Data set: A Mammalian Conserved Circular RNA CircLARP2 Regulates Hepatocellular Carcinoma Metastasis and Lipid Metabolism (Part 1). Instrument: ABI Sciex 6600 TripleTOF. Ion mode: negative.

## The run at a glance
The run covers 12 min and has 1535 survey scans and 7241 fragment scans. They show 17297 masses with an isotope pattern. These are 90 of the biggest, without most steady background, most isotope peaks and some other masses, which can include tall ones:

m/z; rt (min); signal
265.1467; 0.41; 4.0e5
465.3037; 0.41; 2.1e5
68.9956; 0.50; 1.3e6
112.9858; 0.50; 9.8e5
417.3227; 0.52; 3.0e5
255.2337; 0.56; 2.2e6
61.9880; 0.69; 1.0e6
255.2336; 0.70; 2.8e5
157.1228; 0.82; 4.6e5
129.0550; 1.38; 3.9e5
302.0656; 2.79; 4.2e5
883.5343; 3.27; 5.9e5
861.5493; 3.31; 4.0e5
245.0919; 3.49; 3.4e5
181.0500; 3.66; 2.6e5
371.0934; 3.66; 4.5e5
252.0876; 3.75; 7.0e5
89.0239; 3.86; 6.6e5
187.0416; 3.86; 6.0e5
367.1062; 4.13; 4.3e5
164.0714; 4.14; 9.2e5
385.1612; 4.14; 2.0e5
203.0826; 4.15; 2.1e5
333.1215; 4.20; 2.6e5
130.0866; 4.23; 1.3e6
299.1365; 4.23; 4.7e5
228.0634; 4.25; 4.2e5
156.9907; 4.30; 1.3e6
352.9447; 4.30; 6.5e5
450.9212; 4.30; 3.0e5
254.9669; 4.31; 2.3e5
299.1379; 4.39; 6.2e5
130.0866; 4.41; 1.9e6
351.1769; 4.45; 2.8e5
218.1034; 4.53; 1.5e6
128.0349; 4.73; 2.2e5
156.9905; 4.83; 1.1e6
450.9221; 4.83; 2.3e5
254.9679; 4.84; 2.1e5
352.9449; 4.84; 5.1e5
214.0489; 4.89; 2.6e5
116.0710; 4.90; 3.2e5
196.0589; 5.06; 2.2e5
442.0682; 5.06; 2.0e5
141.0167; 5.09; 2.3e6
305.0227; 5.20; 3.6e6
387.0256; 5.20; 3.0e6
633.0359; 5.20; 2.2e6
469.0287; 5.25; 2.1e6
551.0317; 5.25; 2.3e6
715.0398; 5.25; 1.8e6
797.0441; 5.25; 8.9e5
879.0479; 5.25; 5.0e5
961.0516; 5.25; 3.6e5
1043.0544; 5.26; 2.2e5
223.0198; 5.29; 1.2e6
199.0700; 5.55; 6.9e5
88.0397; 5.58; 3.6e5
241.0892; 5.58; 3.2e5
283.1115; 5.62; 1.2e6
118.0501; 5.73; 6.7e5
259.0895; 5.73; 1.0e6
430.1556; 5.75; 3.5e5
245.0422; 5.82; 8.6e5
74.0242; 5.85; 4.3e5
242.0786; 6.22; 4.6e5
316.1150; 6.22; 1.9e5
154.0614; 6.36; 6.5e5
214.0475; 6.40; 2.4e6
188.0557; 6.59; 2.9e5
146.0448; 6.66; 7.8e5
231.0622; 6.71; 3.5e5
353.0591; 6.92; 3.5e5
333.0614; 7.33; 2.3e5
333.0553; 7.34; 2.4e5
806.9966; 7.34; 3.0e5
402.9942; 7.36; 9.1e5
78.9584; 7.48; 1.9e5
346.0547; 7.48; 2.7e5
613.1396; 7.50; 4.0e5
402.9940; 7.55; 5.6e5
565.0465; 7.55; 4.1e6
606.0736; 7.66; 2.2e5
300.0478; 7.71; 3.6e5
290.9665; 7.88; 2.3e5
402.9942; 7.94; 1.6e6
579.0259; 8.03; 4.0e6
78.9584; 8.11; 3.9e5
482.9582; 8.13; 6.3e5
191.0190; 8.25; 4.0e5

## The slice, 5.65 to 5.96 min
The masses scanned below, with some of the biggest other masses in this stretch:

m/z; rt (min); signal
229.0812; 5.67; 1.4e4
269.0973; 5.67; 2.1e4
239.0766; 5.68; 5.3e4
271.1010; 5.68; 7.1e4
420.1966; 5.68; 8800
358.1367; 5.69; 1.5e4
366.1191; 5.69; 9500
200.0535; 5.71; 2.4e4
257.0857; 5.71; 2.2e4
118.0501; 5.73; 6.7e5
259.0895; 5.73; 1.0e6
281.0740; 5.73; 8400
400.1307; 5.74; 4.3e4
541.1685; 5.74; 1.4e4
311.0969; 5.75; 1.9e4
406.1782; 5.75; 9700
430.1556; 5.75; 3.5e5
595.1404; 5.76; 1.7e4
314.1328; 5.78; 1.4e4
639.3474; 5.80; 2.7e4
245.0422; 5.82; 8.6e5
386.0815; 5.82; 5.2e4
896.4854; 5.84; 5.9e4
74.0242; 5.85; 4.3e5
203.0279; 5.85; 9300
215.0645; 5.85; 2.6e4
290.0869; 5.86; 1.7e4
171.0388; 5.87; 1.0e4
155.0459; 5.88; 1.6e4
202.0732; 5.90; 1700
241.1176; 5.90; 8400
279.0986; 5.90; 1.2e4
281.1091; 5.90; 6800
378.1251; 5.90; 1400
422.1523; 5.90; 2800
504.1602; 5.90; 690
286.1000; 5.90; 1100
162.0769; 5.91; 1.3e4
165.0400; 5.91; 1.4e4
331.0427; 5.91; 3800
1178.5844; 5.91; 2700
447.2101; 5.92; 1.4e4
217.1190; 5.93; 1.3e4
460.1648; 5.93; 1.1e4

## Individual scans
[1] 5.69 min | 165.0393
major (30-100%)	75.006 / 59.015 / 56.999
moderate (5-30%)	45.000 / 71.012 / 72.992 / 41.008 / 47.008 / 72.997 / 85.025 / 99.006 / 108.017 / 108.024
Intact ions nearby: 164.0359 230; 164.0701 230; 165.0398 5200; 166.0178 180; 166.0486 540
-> Best ion formula, uncertain: C5H9O6-. This scan alone may not settle the call. Much of the strong signal is not assigned to this ion.

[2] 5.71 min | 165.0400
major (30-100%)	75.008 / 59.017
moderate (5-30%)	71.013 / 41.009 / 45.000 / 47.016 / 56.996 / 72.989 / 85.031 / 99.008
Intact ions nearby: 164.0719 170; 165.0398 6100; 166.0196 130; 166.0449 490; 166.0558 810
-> Ion C5H9O6-, likely [M-H]- of C5H10O6; structure open. This scan alone may not settle the call.
Peak assignments: m/z 71.013 C3H3O2- loss of C2H6O4; m/z 75.008 C2H3O3- loss of C3H6O3; m/z 99.008 C4H3O3-
Chance of each structure for C5H10O6 [M-H]-: Xylonic acid, O=C(O)C(O)C(O)C(O)CO 0.24; other 0.76

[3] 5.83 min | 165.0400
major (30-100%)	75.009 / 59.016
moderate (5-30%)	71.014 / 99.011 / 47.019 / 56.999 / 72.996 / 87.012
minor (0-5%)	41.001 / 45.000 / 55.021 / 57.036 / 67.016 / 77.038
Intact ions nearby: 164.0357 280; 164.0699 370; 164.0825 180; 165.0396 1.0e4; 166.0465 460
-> Ion C5H9O6-, likely [M-H]- of C5H10O6; structure open. This scan alone may not settle the call.
Peak assignments: m/z 56.999 C2HO2- loss of C3H8O4; m/z 71.014 C3H3O2- loss of C2H6O4; m/z 75.009 C2H3O3- loss of C3H6O3
Chance of each structure for C5H10O6 [M-H]-: Xylonic acid, O=C(O)C(O)C(O)C(O)CO 0.22; other 0.78

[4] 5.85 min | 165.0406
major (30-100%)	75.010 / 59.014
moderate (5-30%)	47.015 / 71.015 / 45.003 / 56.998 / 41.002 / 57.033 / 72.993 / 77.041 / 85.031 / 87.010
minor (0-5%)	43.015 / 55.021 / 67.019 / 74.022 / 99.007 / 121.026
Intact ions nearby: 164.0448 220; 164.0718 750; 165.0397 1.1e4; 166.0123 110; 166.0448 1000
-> [M-H]- of C5H10O6, probably Xylonic acid, O=C(O)C(O)C(O)C(O)CO. Class: Organooxygen compounds.
Peak assignments: m/z 41.002 C2HO- loss of C3H8O5; m/z 47.015 CH3O2- loss of C4H6O4; m/z 56.998 C2HO2- loss of C3H8O4; m/z 59.014 C2H3O2- acetate or sugar cross-ring ion; m/z 72.993 C2HO3- loss of C3H8O3; m/z 75.010 C2H3O3- loss of C3H6O3; m/z 87.010 C3H3O3- loss of C2H6O3
Chance of each structure for C5H10O6 [M-H]-: Xylonic acid, O=C(O)C(O)C(O)C(O)CO 0.72; other 0.28

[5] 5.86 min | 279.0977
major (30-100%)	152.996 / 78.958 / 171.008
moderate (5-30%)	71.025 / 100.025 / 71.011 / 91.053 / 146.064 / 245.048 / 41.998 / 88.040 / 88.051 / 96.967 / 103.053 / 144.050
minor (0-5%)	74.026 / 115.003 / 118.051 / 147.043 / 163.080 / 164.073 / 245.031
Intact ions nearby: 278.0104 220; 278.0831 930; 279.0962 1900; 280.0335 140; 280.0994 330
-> Ion formula C13H15N2O5-; adduct and structure open. This scan alone may not settle the call. Much of the strong signal is not assigned to this ion.

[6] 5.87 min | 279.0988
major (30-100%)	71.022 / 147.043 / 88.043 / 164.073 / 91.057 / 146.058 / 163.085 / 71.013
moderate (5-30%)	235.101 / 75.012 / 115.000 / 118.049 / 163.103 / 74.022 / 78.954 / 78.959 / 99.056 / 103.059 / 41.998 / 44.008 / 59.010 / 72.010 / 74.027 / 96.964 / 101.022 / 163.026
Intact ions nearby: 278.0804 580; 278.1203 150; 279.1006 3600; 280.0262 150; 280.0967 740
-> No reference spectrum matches. No formula scored well. Fragments with one fitting formula: 99.056 C4H7N2O-, 72.010 C2H2NO2-, 71.013 C3H3O2-.

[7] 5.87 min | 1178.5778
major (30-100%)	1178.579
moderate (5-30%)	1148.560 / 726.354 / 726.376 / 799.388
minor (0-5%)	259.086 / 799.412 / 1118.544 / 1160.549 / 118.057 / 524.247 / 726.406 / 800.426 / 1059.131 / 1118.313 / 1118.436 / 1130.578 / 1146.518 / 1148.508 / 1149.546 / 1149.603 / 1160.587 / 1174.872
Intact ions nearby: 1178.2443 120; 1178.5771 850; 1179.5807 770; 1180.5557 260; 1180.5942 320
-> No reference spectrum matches. No formula scored well. Neutral losses: CH2O to 1148.560, CH4S to 1130.578.

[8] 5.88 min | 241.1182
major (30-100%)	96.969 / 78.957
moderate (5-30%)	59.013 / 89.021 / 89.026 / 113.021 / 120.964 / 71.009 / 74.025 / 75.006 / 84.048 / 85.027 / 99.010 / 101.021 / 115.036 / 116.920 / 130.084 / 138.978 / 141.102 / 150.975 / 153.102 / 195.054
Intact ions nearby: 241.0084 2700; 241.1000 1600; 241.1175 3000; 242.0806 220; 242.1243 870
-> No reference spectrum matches. No formula scored well. Fragments with one fitting formula: 74.025 C2H4NO2-, 59.013 C2H3O2-. The spectrum may be mixed.

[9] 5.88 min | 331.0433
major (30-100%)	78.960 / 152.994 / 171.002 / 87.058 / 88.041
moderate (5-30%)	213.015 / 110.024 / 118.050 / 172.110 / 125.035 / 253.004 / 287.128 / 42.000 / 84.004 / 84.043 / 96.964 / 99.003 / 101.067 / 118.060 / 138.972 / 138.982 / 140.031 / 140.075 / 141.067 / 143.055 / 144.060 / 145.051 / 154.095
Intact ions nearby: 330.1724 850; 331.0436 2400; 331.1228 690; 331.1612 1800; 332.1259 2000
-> Ion C9H16O11P-, likely [M-H]- of C9H17O11P; structure open. The spectrum may be mixed.

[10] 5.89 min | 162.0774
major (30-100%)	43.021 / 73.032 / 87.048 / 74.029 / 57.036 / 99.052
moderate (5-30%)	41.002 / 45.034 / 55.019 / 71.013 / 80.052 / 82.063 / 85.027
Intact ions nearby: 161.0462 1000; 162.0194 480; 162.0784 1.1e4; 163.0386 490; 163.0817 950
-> Ion C6H12NO4-, likely [M-H]- of C6H13NO4; structure open. Much of the strong signal is not assigned to this ion.

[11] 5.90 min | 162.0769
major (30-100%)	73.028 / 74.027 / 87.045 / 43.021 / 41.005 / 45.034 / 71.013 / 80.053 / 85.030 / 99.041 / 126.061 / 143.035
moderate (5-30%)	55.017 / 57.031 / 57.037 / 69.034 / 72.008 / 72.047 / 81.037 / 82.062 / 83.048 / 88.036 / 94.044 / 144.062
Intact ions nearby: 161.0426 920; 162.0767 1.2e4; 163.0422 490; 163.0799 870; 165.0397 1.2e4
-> Ion formula C6H12NO4-; adduct and structure open. Much of the strong signal is not assigned to this ion.

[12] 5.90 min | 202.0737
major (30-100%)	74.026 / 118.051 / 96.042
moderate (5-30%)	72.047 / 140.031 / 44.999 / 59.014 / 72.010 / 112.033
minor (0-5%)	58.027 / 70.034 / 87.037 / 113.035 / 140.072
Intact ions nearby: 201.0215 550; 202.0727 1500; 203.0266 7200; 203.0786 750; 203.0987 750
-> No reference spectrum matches. No formula scored well. Fragments with one fitting formula: 118.051 C4H8NO3-, 74.026 C2H4NO2-, 72.010 C2H2NO2-, 59.014 C2H3O2-. Possible markers: 74.026 (glycinate).

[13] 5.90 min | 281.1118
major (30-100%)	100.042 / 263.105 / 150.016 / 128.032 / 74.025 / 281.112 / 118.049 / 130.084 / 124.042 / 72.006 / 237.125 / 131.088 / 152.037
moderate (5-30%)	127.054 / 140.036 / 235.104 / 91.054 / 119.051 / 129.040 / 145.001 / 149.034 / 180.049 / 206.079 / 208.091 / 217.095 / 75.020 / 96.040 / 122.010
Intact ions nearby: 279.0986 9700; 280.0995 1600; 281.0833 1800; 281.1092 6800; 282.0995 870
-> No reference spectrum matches. No formula scored well. Neutral losses: CH2O2 + H2O to 217.095, C2H5NO2 to 206.079. Fragments with one fitting formula: 140.036 C6H6NO3-, 100.042 C4H6NO2-, 74.025 C2H4NO2-. Possible markers: 74.025 (glycinate).

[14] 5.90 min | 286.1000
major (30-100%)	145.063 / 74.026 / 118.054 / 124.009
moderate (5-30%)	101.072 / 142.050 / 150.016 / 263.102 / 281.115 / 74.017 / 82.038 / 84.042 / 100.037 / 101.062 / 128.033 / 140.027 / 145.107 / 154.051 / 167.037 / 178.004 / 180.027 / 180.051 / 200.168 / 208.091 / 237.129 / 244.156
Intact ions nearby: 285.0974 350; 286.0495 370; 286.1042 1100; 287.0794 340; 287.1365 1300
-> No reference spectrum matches. No formula scored well. Fragments with one fitting formula: 101.072 C4H9N2O-, 74.026 C2H4NO2-. Possible markers: 74.026 (glycinate).

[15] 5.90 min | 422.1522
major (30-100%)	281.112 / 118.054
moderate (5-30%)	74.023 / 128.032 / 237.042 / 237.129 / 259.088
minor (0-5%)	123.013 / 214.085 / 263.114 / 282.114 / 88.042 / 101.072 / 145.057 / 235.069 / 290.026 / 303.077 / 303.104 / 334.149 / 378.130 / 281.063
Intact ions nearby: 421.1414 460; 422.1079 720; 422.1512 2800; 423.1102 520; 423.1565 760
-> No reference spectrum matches. Formula candidates: C20H22F2N3O5- 0.14. Fragments with one fitting formula: 74.023 C2H4NO2-. Possible markers: 74.023 (glycinate).

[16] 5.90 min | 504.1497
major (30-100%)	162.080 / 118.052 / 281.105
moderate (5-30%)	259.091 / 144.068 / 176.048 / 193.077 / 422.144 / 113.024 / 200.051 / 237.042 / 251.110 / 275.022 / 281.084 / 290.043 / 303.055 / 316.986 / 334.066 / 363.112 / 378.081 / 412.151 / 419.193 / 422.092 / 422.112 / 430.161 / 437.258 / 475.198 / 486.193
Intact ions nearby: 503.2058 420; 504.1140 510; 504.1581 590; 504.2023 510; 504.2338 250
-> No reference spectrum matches. No formula scored well. Fragments with one fitting formula: 113.024 C5H5O3-.

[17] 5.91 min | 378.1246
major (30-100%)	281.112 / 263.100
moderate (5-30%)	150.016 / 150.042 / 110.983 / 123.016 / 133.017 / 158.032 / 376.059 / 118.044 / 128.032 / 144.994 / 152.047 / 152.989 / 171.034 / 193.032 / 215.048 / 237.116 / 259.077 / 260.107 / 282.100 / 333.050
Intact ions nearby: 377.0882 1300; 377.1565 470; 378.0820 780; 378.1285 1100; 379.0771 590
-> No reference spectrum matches. Formula candidates: C14H25N3O5PS- 0.08.

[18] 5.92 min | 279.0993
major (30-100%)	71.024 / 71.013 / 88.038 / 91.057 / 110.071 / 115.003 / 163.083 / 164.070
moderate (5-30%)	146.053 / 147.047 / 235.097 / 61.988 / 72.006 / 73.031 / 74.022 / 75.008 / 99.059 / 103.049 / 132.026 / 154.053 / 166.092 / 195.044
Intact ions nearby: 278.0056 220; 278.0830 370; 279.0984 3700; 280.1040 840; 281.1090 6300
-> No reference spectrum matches. No formula scored well. Fragments with one fitting formula: 115.003 C4H3O4-, 75.008 C2H3O3-, 73.031 C3H5O2-, 71.013 C3H3O2-.

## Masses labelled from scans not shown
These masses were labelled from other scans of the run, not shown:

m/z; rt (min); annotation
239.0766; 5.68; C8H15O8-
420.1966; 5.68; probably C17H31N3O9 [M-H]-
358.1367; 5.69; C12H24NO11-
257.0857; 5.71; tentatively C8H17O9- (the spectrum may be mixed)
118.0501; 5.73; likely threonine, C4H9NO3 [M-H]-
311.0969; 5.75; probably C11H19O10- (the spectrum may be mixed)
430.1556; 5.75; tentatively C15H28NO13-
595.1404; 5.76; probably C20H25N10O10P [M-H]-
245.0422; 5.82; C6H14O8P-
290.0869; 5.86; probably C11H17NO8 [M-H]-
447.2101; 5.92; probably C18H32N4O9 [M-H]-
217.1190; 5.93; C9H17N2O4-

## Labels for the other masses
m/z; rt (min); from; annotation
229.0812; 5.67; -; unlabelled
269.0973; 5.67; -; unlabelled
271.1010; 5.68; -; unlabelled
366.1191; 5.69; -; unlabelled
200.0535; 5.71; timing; probably [M-H+CH3COONa]- of the molecule that gives 118.0501 (likely threonine)
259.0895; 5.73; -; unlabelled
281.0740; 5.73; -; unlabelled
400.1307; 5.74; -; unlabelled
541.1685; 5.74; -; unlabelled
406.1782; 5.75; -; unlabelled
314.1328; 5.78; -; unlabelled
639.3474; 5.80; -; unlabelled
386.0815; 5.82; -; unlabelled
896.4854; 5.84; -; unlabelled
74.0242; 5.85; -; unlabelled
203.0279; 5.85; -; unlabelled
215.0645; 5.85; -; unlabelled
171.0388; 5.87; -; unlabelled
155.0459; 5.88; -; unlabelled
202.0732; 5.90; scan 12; unlabelled
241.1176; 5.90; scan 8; unlabelled
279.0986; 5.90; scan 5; probably C13H15N2O5- (the spectrum may be mixed)
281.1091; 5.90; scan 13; unlabelled
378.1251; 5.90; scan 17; unlabelled
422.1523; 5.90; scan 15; unlabelled
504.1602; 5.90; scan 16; unlabelled
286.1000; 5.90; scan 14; unlabelled
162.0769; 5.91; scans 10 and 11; probably C6H13NO4 [M-H]- (the spectrum may be mixed)
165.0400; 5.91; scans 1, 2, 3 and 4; likely Xylonic acid, C5H10O6 [M-H]-
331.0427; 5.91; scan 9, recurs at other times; probably C9H17O11P [M-H]- (the spectrum may be mixed) (perhaps background, or a peak's tail)
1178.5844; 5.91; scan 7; unlabelled
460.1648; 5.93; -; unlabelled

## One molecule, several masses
- At 5.73 min, 2 masses probably come from one molecule, likely threonine (C4H9NO3): 118.0501 [M-H]- and 200.0535 [M-H+CH3COONa]-.